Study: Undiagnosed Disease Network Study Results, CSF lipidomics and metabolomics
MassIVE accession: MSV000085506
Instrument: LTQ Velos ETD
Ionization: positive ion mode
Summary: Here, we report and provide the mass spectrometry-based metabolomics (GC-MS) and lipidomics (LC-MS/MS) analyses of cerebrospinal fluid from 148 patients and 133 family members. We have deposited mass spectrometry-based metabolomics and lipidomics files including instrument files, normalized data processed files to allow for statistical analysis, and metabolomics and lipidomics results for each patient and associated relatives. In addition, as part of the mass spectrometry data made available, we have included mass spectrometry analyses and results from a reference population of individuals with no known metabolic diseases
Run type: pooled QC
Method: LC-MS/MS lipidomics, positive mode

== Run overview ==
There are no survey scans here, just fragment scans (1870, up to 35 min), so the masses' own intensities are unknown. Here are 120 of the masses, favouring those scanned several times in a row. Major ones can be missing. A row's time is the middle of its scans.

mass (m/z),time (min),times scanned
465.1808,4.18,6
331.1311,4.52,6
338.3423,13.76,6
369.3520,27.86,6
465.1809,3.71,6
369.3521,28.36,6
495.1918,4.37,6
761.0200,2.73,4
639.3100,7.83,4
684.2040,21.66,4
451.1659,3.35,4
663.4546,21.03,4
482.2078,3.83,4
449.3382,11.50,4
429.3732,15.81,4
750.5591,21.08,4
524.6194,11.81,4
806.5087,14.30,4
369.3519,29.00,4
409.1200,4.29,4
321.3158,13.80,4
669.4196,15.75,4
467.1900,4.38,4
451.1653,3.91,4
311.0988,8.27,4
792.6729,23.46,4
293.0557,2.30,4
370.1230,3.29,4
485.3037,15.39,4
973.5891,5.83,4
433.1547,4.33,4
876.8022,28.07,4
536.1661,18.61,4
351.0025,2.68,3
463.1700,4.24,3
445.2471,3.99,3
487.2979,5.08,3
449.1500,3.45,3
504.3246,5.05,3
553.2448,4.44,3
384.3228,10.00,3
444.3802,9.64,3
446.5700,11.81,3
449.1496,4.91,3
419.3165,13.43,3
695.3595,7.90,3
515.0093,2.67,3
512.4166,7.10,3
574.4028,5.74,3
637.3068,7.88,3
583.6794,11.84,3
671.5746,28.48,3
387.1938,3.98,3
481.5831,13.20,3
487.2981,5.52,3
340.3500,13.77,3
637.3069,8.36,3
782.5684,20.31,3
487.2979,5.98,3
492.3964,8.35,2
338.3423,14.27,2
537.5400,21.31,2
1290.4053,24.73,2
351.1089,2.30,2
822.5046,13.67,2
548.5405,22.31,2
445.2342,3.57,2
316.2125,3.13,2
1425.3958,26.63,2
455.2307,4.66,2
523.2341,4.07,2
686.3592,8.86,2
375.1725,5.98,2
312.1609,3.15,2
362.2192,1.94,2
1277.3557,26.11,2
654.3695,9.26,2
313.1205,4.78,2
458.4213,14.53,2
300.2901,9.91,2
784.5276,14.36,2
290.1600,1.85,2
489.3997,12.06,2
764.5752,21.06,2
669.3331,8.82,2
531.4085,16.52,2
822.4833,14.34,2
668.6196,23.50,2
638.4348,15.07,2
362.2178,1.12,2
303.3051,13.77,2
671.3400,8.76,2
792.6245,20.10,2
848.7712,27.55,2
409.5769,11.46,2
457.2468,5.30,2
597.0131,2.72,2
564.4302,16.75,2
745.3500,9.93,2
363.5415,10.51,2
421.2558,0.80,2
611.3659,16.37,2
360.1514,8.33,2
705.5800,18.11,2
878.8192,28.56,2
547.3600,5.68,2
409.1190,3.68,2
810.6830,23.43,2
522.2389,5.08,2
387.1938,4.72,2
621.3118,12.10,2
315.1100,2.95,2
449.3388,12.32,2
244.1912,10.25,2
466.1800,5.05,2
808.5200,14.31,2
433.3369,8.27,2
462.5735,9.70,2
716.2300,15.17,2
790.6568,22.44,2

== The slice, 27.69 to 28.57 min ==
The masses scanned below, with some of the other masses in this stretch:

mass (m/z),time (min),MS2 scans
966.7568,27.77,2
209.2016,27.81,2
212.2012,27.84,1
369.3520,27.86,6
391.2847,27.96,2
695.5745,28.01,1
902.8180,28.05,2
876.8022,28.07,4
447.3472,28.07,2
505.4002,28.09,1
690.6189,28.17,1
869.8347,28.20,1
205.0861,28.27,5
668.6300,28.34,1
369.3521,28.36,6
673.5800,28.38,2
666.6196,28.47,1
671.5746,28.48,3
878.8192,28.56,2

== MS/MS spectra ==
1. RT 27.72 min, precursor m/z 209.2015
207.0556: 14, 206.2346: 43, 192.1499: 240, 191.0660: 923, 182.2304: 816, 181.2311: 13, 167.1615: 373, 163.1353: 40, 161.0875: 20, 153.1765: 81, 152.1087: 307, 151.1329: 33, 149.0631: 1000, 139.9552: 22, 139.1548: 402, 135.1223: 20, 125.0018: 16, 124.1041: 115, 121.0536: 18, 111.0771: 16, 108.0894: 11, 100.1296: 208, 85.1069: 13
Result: Ion formula probably C13H25N2+. This scan alone may not settle the call. Much of the strong signal is not assigned to this ion.

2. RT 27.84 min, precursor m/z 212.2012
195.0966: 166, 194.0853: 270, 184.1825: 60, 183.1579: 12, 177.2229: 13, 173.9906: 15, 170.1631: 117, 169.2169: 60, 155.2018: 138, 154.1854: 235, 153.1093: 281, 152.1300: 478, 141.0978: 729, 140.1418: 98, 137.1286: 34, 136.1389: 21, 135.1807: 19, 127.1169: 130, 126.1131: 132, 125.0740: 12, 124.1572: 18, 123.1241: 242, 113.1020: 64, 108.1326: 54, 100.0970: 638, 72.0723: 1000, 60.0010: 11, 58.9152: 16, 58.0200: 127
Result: Ion formula probably C13H26NO+. Much of the strong signal is not assigned to this ion.

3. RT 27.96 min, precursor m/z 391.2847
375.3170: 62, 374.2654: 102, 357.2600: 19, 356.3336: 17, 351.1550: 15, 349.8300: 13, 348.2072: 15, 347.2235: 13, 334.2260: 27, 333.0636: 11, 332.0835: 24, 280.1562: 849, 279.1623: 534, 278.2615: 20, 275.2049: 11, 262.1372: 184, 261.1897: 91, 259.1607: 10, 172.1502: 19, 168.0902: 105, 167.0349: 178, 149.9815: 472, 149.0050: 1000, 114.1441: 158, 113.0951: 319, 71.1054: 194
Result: Ion formula probably C24H39O4+. Much of the strong signal is not assigned to this ion.

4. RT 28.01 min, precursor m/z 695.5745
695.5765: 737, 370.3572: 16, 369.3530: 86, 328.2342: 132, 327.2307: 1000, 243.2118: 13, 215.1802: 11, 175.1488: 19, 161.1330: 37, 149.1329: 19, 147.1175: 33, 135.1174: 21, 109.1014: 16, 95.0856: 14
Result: Probably CE 20:4, C47H76O2, as [M+Na]+.
Peak formulas, by exact mass: 327.2307 C20H32NaO2+; 369.3530 C27H45+; 695.5765 C47H76NaO2+ precursor

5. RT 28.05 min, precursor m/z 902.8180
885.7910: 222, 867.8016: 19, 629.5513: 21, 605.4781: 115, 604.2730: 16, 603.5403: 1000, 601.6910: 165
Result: [M+NH4]+ of TG 54:3, C57H104O6 (rule-based lipid annotation).
Peak formulas, by exact mass: 605.4781 C37H65O6+; 885.7910 C57H105O6+ (NH3 lost)

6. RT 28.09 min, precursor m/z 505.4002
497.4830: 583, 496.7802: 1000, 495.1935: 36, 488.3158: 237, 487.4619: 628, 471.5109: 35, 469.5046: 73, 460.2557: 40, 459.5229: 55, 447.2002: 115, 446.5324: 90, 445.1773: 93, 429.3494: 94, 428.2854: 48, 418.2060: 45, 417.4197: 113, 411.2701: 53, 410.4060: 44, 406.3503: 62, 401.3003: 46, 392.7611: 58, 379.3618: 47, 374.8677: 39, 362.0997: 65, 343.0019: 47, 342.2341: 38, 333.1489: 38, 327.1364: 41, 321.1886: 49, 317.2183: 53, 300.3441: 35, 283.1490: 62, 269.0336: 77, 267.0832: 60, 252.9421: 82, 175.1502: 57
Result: The ion is C30H53N2O4+. This scan alone may not settle the call. Much of the strong signal is not assigned to this ion.

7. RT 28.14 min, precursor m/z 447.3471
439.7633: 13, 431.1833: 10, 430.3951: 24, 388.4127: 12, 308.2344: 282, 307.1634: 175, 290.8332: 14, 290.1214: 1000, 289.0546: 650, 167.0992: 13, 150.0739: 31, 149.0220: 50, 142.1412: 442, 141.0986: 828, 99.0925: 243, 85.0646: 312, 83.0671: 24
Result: Ion formula probably C28H47O4+. This scan alone may not settle the call. Much of the strong signal is not assigned to this ion.

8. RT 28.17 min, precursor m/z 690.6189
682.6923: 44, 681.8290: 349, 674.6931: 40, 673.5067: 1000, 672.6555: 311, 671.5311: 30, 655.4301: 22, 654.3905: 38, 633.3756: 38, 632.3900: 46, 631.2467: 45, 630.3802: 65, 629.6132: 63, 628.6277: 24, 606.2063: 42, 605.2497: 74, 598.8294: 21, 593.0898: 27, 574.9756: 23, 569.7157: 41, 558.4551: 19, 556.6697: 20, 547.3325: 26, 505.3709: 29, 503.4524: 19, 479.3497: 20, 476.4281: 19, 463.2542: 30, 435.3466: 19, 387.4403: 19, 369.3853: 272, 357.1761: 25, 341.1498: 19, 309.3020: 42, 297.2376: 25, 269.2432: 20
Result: Ion formula probably C47H80NO2+. This scan alone may not settle the call. Much of the strong signal is not assigned to this ion.

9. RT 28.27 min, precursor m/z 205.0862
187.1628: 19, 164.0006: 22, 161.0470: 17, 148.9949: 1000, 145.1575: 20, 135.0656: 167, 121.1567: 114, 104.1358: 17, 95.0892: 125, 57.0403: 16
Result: The ion is C12H13O3+. This scan alone may not settle the call. Much of the strong signal is not assigned to this ion.

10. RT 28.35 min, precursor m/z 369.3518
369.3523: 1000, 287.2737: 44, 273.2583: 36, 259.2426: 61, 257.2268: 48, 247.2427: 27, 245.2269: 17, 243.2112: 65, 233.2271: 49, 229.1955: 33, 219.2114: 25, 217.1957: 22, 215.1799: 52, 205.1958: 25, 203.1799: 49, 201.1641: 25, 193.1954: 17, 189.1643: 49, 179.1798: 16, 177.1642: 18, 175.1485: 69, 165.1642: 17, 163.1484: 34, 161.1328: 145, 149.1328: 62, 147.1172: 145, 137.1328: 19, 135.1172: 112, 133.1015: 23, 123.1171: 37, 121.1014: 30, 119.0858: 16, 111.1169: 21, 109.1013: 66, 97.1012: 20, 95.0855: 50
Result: The ion is C27H45+.
Peak formulas, by exact mass: 95.0855 C7H11+; 97.1012 C7H13+; 109.1013 C8H13+; 111.1169 C8H15+; 119.0858 C9H11+; 121.1014 C9H13+; 123.1171 C9H15+; 133.1015 C10H13+; 135.1172 C10H15+; 137.1328 C10H17+; 147.1172 C11H15+; 149.1328 C11H17+; 161.1328 C12H17+; 163.1484 C12H19+; 165.1642 C12H21+; 175.1485 C13H19+; 177.1642 C13H21+; 179.1798 C13H23+; 189.1643 C14H21+; 193.1954 C14H25+; 201.1641 C15H21+; 203.1799 C15H23+; 205.1958 C15H25+; 215.1799 C16H23+; 217.1957 C16H25+; 219.2114 C16H27+; 229.1955 C17H25+; 233.2271 C17H29+; 243.2112 C18H27+; 245.2269 C18H29+; 247.2427 C18H31+; 257.2268 C19H29+; 259.2426 C19H31+; 273.2583 C20H33+ (C7H12 lost); 287.2737 C21H35+ (C6H10 lost); 369.3523 C27H45+ precursor

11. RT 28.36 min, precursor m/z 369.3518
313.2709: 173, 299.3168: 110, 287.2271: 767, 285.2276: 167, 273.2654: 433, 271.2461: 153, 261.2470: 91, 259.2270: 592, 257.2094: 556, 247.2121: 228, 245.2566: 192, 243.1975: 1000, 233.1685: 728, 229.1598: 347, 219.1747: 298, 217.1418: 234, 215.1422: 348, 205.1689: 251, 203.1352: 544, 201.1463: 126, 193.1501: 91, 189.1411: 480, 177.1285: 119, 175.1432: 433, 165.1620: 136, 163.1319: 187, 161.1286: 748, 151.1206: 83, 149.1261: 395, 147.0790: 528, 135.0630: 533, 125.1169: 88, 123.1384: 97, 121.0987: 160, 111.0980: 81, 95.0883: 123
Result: The ion is C27H45+. This scan alone may not settle the call. Much of the strong signal is not assigned to this ion.

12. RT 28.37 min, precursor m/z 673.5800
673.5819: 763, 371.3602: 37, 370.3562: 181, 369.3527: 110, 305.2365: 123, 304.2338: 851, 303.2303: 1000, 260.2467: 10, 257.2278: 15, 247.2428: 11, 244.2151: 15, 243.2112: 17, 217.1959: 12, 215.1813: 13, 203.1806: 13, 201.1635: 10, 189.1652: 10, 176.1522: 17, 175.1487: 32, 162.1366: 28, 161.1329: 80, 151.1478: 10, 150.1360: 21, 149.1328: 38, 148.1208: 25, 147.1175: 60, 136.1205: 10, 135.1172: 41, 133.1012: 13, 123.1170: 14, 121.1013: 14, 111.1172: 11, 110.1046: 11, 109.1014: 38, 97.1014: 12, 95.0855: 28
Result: Probably CE 18:2, C45H76O2, as [M+Na]+. What was isolated is the M+2 isotope of that ion.

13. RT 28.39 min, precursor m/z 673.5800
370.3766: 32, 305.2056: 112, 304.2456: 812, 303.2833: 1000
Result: Ion formula probably C45H76NaO2+. What was isolated is the M+2 isotope of that ion.

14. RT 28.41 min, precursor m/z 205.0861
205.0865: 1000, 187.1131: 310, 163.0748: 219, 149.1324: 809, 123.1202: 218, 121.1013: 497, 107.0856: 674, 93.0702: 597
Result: The ion is C12H13O3+.
Peak formulas, by exact mass: 93.0702 C7H9+; 107.0856 C8H11+ (C4H2O3 lost); 121.1013 C9H13+ (C3O3 lost); 163.0748 C10H11O2+ (C2H2O lost); 205.0865 C12H13O3+ precursor

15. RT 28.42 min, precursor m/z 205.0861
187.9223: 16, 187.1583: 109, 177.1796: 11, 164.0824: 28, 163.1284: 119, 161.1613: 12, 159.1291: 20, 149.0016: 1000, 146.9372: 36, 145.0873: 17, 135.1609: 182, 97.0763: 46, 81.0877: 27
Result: Ion formula probably C12H13O3+. This scan alone may not settle the call. Much of the strong signal is not assigned to this ion.

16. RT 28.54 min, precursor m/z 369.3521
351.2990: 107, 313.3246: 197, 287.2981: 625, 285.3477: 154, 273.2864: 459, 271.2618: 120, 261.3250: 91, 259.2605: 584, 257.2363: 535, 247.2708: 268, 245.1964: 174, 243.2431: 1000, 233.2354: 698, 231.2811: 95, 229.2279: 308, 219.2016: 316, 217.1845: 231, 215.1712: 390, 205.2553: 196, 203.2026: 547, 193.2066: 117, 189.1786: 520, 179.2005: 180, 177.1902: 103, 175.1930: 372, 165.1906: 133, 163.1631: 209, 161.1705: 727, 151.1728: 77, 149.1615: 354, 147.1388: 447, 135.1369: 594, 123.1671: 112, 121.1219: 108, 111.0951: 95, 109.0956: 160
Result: Ion formula probably C27H45+. This scan alone may not settle the call. Much of the strong signal is not assigned to this ion.

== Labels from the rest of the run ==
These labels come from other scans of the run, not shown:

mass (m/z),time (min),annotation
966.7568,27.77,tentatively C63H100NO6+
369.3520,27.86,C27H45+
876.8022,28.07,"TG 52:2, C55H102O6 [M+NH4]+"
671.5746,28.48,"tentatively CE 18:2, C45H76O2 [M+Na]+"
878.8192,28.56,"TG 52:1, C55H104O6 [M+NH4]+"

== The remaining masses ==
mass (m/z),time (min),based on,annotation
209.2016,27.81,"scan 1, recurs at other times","tentatively C13H25N2+ (the spectrum may be mixed) (perhaps background, or a peak's tail)"
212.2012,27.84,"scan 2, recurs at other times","tentatively C13H26NO+ (the spectrum may be mixed) (perhaps background, or a peak's tail)"
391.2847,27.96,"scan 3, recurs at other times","tentatively C24H39O4+ (the spectrum may be mixed) (perhaps background, or a peak's tail)"
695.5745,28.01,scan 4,"likely CE 20:4, C47H76O2 [M+Na]+"
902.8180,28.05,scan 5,"TG 54:3, C57H104O6 [M+NH4]+"
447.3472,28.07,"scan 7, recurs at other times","tentatively C28H47O4+ (the spectrum may be mixed) (perhaps background, or a peak's tail)"
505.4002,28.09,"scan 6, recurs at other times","probably C30H53N2O4+ (the spectrum may be mixed) (perhaps background, or a peak's tail)"
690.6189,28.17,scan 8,tentatively C47H80NO2+ (the spectrum may be mixed)
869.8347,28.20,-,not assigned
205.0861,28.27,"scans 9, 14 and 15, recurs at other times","probably C12H13O3+ (the spectrum may be mixed) (perhaps background, or a peak's tail)"
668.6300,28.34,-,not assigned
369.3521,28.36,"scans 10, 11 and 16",C27H45+
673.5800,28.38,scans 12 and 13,perhaps an isotope peak of C45H76NaO2+
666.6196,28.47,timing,probably [M+NH4]+ of the molecule that gives 671.5746 (tentatively CE 18:2)

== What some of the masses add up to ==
- At 28.48 min, 2 masses probably come from one molecule, tentatively CE 18:2 (C45H76O2): 671.5746 [M+Na]+ and 666.6196 [M+NH4]+.